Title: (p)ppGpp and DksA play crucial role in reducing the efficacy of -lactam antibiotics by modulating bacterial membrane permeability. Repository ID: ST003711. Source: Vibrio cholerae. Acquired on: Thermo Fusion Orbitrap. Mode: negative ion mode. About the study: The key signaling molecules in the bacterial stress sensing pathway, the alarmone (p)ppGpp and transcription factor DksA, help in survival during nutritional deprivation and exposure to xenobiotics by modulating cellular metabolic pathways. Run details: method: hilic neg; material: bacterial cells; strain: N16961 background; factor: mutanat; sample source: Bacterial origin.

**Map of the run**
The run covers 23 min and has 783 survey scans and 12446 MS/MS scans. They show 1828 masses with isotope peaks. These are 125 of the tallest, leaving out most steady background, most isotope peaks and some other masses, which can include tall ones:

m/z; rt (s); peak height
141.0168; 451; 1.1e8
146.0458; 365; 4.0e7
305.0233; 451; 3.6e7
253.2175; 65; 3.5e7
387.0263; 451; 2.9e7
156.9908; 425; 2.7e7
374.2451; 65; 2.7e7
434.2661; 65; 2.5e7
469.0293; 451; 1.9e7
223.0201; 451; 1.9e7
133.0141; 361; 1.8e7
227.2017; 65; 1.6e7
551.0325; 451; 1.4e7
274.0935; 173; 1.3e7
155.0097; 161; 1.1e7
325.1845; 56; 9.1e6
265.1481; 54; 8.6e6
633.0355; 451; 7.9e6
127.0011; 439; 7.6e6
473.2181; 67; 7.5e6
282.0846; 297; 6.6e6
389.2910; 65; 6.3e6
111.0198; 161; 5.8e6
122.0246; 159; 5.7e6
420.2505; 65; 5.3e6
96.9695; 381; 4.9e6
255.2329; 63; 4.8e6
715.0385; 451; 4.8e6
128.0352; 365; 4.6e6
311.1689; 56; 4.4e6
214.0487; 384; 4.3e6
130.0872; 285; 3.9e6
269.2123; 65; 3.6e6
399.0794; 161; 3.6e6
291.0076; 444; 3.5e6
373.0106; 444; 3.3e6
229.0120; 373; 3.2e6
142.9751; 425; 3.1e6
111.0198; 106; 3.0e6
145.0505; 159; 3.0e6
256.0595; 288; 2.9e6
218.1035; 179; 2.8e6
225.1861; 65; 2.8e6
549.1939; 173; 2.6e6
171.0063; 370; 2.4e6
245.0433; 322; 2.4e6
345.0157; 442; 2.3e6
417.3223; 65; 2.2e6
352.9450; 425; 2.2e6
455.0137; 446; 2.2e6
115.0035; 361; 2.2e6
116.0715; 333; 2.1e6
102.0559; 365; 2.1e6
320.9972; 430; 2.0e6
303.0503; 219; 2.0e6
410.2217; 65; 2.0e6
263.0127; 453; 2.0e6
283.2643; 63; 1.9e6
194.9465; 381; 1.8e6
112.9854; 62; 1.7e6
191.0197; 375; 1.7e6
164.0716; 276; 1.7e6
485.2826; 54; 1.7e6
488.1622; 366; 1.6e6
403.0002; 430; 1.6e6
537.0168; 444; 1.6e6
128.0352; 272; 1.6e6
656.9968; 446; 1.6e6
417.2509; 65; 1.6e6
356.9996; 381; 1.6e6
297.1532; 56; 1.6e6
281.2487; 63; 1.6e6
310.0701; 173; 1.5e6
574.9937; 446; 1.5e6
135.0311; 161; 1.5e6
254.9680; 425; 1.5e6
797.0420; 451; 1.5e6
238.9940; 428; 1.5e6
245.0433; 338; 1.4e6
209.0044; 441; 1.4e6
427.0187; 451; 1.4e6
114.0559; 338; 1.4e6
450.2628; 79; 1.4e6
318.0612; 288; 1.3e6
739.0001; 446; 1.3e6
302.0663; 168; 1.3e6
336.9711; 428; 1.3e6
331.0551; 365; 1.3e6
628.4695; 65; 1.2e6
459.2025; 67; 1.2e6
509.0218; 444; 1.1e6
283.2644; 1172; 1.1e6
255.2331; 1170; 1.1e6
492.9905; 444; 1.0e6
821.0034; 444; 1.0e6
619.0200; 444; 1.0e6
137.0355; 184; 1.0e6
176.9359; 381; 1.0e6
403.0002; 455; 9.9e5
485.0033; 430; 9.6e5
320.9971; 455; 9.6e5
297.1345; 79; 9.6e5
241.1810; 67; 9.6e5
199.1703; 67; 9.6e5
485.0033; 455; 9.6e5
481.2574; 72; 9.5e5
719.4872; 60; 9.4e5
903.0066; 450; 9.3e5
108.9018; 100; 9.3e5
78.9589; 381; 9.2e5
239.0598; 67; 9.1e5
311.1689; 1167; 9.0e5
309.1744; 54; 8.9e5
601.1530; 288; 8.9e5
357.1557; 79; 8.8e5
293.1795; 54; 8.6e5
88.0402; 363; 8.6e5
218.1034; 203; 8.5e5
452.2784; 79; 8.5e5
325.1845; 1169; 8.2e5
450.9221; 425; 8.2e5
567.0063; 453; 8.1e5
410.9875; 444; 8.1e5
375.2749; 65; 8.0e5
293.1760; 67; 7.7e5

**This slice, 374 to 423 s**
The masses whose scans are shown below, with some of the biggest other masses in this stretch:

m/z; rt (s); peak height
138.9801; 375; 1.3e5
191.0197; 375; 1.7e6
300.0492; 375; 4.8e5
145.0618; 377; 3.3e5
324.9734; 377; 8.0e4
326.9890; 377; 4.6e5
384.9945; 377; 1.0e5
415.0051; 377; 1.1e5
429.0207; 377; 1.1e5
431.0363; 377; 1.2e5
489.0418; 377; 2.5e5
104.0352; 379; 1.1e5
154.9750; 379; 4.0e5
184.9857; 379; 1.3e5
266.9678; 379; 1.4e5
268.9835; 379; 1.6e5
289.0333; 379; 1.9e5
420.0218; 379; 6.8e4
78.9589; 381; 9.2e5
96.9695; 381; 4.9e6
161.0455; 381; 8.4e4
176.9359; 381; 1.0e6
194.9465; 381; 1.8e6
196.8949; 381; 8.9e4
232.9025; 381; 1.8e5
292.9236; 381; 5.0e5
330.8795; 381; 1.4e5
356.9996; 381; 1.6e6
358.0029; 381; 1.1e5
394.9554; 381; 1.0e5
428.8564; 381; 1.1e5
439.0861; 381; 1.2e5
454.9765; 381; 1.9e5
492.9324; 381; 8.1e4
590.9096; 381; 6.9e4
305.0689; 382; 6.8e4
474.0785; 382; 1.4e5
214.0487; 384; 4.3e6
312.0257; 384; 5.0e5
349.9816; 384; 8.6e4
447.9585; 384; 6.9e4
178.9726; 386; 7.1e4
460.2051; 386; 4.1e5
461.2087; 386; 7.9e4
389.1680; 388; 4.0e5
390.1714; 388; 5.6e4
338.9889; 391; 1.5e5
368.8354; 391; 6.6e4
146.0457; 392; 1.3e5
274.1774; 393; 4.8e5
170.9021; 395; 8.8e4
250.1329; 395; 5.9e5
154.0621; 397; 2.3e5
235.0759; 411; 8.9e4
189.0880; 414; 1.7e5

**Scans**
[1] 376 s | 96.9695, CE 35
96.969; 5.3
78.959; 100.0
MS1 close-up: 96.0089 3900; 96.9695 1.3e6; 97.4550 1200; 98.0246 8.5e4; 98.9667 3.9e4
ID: Composition H2O4P-; not identified further. May be an in-source fragment. Estimated probability 0.96.
Annotated peaks:
  78.959: O3P- loss of H2O
  96.969: H2O4P- (precursor)

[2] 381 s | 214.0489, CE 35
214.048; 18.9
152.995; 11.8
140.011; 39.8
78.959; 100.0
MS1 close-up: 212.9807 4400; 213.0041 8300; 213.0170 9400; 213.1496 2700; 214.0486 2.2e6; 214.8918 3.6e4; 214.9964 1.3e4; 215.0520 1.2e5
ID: Composition C5H13NO6P-; not identified further. Estimated probability 1.00. Class: Glycerophospholipids.
Annotated peaks:
  78.959: O3P-
  140.011: C2H7NO4P- loss of C3H6O2
  152.995: C3H6O5P- loss of C2H7NO
  214.048: C5H13NO6P- (precursor)

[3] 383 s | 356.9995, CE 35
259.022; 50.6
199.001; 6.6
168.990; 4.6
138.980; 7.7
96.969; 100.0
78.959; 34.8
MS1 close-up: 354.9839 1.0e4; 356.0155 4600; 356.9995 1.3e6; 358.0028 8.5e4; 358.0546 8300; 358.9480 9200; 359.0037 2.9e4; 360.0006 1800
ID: Composition C6H15O13P2-; not identified further. Estimated probability 0.99.
Annotated peaks:
  78.959: O3P-
  96.969: H2O4P-
  138.980: C2H4O5P-
  168.990: C3H6O6P-
  199.001: C4H8O7P-
  259.022: C6H12O9P- loss of H3PO4

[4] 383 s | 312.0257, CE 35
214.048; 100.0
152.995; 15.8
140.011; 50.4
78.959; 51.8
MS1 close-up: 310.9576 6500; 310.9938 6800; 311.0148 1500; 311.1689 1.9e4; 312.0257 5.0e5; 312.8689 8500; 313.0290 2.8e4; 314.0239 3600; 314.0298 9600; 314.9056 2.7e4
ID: Losses from the precursor: H3PO4 to 214.048. Ranked ion formulas (unconfirmed): C5H16NO10P2- 0.90. If C5H16NO10P2-: peaks explained: 214.048 C5H13NO6P-, 152.995 C3H6O5P-, 140.011 C2H7NO4P-, 78.959 O3P-. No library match.

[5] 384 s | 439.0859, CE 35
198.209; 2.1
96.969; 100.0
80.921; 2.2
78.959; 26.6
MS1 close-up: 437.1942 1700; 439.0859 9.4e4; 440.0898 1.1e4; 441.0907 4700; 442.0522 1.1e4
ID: Best ion formula, uncertain: C12H24O15P-. A better scan would help confirm this. Estimated probability 0.71.
Possible structures for C11H23O13P [M+HCOO]- (probability):
  O=P(O)(O)OC1C(CO)OC(OC(CO)C(O)C(O)CO)C(O)C1O: 0.06
  O=P(O)(O)OCC(OC1OC(CO)C(O)C(O)C1O)C(O)C(O)CO: 0.04
  not listed: 0.90
Annotated peaks:
  78.959: O3P-
  96.969: H2O4P-

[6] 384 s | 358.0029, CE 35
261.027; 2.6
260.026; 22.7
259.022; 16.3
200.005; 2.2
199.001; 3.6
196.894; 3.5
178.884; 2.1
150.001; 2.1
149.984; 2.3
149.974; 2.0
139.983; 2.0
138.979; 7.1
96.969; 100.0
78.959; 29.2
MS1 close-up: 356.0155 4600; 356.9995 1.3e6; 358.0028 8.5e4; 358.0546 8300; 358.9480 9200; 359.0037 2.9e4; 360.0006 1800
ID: Composition C6H15O13P2-; not identified further. What was isolated is the M+1 isotope of that ion. Estimated probability 0.97.

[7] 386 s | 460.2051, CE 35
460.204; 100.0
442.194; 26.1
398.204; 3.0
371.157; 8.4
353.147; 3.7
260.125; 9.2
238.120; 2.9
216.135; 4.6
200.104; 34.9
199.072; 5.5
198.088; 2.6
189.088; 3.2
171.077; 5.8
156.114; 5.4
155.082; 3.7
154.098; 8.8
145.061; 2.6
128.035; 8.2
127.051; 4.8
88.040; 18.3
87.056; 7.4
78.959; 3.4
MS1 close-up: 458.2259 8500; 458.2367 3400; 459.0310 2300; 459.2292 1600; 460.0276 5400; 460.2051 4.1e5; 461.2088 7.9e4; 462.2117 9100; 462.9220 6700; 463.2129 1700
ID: C18H30N5O9-; most likely C18H31N5O9 as [M-H]-. No structure assigned. Estimated probability 0.98.
Possible structures for C18H31N5O9 [M-H]- (probability):
  Ala-gamma-Glu-meso-Dap-Ala, CC(N)C(=O)NC(CCC(=O)NC(CCCC(N)C(=O)O)C(=O)NC(C)C(=O)O)C(=O)O: 0.34
  not listed: 0.66
Annotated peaks:
  87.056: C3H7N2O-
  88.040: C3H6NO2-
  127.051: C5H7N2O2-
  128.035: C5H6NO3-
  145.061: C5H9N2O3-
  154.098: C7H12N3O-
  155.082: C7H11N2O2-
  156.114: C7H14N3O-
  171.077: C7H11N2O3-
  189.088: C7H13N2O4-
  198.088: C8H12N3O3-
  199.072: C8H11N2O4-
  200.104: C8H14N3O3-
  216.135: C9H18N3O3-
  260.125: C10H18N3O5-
  371.157: C15H23N4O7- loss of C3H7NO2
  398.204: C17H28N5O6- loss of CH2O3
  442.194: C18H28N5O8- loss of H2O
  460.204: C18H30N5O9- (precursor)

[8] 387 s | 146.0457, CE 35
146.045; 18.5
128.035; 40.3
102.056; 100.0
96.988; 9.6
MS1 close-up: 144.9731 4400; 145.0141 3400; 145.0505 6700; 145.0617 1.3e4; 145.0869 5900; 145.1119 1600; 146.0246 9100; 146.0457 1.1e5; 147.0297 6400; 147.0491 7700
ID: Composition C5H8NO4-; not identified further. Estimated probability 1.00.
Annotated peaks:
  102.056: C4H8NO2- loss of CO2
  128.035: C5H6NO3- loss of H2O
  146.045: C5H8NO4- (precursor)

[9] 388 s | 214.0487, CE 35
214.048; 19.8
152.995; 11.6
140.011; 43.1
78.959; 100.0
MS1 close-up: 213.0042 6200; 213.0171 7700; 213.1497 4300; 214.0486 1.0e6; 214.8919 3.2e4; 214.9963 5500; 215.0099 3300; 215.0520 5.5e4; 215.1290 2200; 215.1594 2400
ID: Composition C5H13NO6P-; not identified further. Estimated probability 1.00.
Annotated peaks:
  78.959: O3P-
  140.011: C2H7NO4P- loss of C3H6O2
  152.995: C3H6O5P- loss of C2H7NO
  214.048: C5H13NO6P- (precursor)

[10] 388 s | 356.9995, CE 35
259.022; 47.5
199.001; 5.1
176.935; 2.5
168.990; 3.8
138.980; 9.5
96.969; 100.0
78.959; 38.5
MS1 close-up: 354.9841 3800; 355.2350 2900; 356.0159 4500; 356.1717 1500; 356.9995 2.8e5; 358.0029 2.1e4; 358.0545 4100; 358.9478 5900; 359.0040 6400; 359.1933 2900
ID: Composition C6H15O13P2-; not identified further. Estimated probability 0.99.
Annotated peaks:
  78.959: O3P-
  96.969: H2O4P-
  138.980: C2H4O5P-
  199.001: C4H8O7P-
  259.022: C6H12O9P- loss of H3PO4

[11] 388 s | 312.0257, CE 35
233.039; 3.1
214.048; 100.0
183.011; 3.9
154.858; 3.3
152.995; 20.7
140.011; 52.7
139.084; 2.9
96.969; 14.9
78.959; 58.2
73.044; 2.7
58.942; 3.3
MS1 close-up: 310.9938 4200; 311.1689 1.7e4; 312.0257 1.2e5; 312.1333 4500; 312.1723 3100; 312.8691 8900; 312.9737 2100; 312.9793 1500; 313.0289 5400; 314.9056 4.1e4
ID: Level 4: C5H16NO10P2-.
Annotated peaks:
  78.959: O3P-
  96.969: H2O4P-
  140.011: C2H7NO4P-
  152.995: C3H6O5P-
  214.048: C5H13NO6P- loss of H3PO4

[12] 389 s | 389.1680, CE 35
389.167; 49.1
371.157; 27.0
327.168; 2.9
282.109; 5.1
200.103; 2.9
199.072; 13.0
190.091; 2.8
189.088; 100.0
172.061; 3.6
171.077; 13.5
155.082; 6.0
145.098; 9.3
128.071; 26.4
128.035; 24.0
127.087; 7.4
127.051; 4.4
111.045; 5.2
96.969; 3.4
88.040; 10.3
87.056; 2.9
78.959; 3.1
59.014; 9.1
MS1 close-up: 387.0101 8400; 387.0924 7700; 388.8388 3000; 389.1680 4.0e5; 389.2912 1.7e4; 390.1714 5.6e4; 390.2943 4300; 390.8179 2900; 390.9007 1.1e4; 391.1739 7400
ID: C15H25N4O8-; most likely C15H26N4O8 as [M-H]-. No structure assigned. Estimated probability 0.98.
Possible structures for C15H26N4O8 [M-H]- (probability):
  alanyl-gamma-glutamyl-meso-diaminopimelic acid, CC(N)C(=O)NC(CCC(=O)NC(CCCC(N)C(=O)O)C(=O)O)C(=O)O: 0.45
  CC(N)C(=O)NC(CCC(=O)O)C(=O)NC(CCCC(N)C(=O)O)C(=O)O: 0.17
  not listed: 0.38
Annotated peaks:
  59.014: C2H3O2-
  88.040: C3H6NO2-
  111.045: C6H7O2-
  127.051: C5H7N2O2-
  127.087: C6H11N2O-
  128.035: C5H6NO3-
  128.071: C6H10NO2-
  145.098: C6H13N2O2-
  155.082: C7H11N2O2-
  171.077: C7H11N2O3-
  189.088: C7H13N2O4-
  199.072: C8H11N2O4-
  282.109: C12H16N3O5-
  371.157: C15H23N4O7- loss of H2O
  389.167: C15H25N4O8- (precursor)

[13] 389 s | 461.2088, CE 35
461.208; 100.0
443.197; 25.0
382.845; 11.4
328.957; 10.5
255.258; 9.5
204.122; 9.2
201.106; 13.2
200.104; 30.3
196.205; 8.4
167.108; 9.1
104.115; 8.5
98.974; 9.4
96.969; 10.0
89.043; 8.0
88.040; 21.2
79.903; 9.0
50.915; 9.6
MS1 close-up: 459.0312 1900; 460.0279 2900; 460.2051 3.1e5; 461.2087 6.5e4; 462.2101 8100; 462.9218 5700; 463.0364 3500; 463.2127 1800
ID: Composition C18H30N5O9-; not identified further. What was isolated is the M+1 isotope of that ion.

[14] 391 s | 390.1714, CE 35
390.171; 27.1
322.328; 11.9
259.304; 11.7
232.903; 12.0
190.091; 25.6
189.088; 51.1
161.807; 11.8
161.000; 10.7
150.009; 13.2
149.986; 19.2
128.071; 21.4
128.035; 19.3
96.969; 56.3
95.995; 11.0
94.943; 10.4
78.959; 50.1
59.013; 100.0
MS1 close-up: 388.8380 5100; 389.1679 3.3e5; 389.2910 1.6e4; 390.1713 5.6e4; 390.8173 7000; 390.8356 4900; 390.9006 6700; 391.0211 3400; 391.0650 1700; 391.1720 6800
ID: Composition C15H25N4O8-; not identified further. What was isolated is the M+1 isotope of that ion.

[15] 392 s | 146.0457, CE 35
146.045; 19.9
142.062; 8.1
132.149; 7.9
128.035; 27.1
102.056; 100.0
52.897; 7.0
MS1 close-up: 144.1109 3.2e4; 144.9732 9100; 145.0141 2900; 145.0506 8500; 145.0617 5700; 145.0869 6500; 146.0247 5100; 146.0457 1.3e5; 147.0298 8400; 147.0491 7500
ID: Composition C5H8NO4-; not identified further. Estimated probability 0.92.
Annotated peaks:
  102.056: C4H8NO2- loss of CO2
  128.035: C5H6NO3- loss of H2O
  146.045: C5H8NO4- (precursor)

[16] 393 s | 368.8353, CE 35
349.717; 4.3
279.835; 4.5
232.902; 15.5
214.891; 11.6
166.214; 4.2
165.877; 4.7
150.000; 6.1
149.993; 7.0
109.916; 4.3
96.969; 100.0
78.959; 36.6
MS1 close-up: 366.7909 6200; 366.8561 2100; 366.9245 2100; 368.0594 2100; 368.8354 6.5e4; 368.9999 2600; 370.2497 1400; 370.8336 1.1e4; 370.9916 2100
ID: Reads as inorganic or metal-containing ion. Estimated probability 0.80.

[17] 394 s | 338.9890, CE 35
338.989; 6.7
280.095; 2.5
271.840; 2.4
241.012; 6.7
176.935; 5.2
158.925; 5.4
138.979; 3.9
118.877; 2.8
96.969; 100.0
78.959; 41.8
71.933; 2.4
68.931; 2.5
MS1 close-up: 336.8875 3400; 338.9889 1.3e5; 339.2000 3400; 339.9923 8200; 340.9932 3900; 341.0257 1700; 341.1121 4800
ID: C6H13O12P2-; most likely C6H14O12P2 as [M-H]-. No structure assigned. Estimated probability 0.99.
Annotated peaks:
  78.959: O3P-
  96.969: H2O4P-
  241.012: C6H10O8P- loss of H3PO4
  338.989: C6H13O12P2- (precursor)

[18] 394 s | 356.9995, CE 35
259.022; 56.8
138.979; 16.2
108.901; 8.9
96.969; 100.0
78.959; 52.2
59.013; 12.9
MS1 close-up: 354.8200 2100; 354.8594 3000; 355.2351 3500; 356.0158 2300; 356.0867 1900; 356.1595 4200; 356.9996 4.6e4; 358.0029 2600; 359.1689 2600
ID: Composition C6H15O13P2-; not identified further. Estimated probability 0.99.
Annotated peaks:
  59.013: C2H3O2-
  78.959: O3P-
  96.969: H2O4P-
  138.979: C2H4O5P-
  259.022: C6H12O9P- loss of H3PO4

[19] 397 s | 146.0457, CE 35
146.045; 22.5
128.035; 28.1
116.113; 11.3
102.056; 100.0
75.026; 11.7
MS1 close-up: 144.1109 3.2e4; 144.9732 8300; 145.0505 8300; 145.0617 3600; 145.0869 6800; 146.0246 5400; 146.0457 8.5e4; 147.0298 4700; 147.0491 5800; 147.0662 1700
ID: Composition C5H8NO4-; not identified further. Estimated probability 1.00. Class: Carboxylic acids and derivatives.
Annotated peaks:
  102.056: C4H8NO2- loss of CO2
  128.035: C5H6NO3- loss of H2O
  146.045: C5H8NO4- (precursor)

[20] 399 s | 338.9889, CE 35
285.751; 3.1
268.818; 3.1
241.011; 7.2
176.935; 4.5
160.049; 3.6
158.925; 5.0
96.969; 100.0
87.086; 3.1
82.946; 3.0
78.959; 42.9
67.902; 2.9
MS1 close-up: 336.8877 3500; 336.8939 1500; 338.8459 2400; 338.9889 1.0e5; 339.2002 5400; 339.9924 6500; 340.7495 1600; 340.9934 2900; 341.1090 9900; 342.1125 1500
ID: C6H13O12P2-; most likely C6H14O12P2 as [M-H]-. No structure assigned. Estimated probability 0.99. Class: Organooxygen compounds.
Annotated peaks:
  78.959: O3P-
  96.969: H2O4P-
  241.011: C6H10O8P- loss of H3PO4

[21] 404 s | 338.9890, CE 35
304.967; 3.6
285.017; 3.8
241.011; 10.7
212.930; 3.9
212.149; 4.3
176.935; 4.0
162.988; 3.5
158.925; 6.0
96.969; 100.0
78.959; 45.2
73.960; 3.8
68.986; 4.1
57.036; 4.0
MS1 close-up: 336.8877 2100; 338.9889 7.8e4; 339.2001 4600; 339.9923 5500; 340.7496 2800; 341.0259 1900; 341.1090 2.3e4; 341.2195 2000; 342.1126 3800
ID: C6H13O12P2-; most likely C6H14O12P2 as [M-H]-. No structure assigned. Estimated probability 0.98. Class: Organooxygen compounds.
Annotated peaks:
  78.959: O3P-
  96.969: H2O4P-
  241.011: C6H10O8P- loss of H3PO4

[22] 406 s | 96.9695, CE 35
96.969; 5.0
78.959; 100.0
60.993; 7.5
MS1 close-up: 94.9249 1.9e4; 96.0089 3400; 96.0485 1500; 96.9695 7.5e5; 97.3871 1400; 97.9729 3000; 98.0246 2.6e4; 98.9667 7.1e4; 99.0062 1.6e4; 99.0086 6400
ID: Composition H2O4P-; not identified further. May be an in-source fragment. Estimated probability 0.97.
Annotated peaks:
  78.959: O3P- loss of H2O
  96.969: H2O4P- (precursor)

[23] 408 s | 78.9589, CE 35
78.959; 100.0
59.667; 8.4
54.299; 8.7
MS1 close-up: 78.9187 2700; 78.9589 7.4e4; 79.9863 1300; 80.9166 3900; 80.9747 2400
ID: This mass peaks at the same time as that of scan 1, whose fragments include this mass, so it may be a piece formed before the scan. Going by this scan only: Composition O3P-; not identified further. May be an in-source fragment.

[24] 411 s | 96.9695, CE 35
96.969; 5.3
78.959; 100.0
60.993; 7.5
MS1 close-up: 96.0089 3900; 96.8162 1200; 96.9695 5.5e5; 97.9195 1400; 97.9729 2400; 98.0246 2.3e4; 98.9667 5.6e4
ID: Composition H2O4P-; not identified further. May be an in-source fragment. Estimated probability 0.95.
Annotated peaks:
  78.959: O3P- loss of H2O
  96.969: H2O4P- (precursor)

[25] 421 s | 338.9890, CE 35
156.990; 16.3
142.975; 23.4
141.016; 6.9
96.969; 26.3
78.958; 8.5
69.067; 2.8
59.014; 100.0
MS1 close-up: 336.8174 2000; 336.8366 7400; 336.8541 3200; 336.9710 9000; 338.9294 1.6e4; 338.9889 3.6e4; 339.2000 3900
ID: C6H13O12P2-; most likely C6H14O12P2 as [M-H]-. No structure assigned. A better scan would help confirm this. Estimated probability 0.74.
Possible structures for C6H14O12P2 [M-H]- (probability):
  1,6-di-O-phosphono-fructose, O=C(COP(=O)(O)O)C(O)C(O)C(O)COP(=O)(O)O: 0.21
  Fosfructose, O=P(O)(O)OCC1OC(O)(COP(=O)(O)O)C(O)C1O: 0.10
  Glucose-1,6-diphosphate, O=P(O)(O)OCC1OC(OP(=O)(O)O)C(O)C(O)C1O: 0.08
  Fructose 2,6-bisphosphate, O=P(O)(O)OCC1OC(CO)(OP(=O)(O)O)C(O)C1O: 0.05
  not listed: 0.56
Annotated peaks:
  59.014: C2H3O2-
  78.958: O3P-
  96.969: H2O4P-
  142.975: CH4O6P-
  156.990: C2H6O6P-

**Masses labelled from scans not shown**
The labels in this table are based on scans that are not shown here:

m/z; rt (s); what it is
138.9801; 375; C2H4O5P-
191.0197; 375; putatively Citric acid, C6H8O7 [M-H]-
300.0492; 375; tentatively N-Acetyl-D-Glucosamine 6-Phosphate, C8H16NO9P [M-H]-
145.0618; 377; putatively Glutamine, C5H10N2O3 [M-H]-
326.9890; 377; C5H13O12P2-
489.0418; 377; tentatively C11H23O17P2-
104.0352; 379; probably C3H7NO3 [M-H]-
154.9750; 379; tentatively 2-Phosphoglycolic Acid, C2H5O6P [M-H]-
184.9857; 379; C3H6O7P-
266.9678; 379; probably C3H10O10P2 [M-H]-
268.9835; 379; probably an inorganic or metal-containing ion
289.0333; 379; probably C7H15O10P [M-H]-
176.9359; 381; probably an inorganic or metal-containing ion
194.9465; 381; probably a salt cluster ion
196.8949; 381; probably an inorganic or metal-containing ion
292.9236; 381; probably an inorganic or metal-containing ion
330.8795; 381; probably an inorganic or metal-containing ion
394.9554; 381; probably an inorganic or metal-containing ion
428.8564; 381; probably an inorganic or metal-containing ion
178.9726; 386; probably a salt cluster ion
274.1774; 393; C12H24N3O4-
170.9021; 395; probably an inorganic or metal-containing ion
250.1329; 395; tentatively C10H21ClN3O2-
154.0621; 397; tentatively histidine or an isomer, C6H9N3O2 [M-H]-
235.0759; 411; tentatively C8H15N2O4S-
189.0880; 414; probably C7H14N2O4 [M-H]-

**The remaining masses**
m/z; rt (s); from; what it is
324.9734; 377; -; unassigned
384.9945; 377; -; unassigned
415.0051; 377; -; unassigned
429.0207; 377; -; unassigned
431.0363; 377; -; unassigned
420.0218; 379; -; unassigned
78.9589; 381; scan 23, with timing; O3P-, probably an in-source fragment of the molecule that gives 96.9695 (H2O4P-)
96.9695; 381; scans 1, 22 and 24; probably H2O4P-
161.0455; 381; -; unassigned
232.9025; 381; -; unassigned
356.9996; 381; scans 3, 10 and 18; C6H15O13P2-
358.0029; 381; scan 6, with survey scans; probably an isotope peak of 356.9996
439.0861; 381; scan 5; tentatively C12H24O15P-
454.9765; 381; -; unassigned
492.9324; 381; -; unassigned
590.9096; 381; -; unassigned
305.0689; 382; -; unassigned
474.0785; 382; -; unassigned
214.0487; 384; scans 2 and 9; C5H13NO6P-
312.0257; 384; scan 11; C5H16NO10P2-
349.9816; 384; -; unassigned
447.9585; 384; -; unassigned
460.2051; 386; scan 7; probably C18H31N5O9 [M-H]-
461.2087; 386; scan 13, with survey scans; probably an isotope peak of 460.2051
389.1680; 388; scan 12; probably C15H26N4O8 [M-H]-
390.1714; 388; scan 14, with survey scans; probably an isotope peak of 389.1680
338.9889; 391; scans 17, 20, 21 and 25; probably C6H14O12P2 [M-H]-
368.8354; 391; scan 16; probably an inorganic or metal-containing ion
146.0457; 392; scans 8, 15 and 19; C5H8NO4-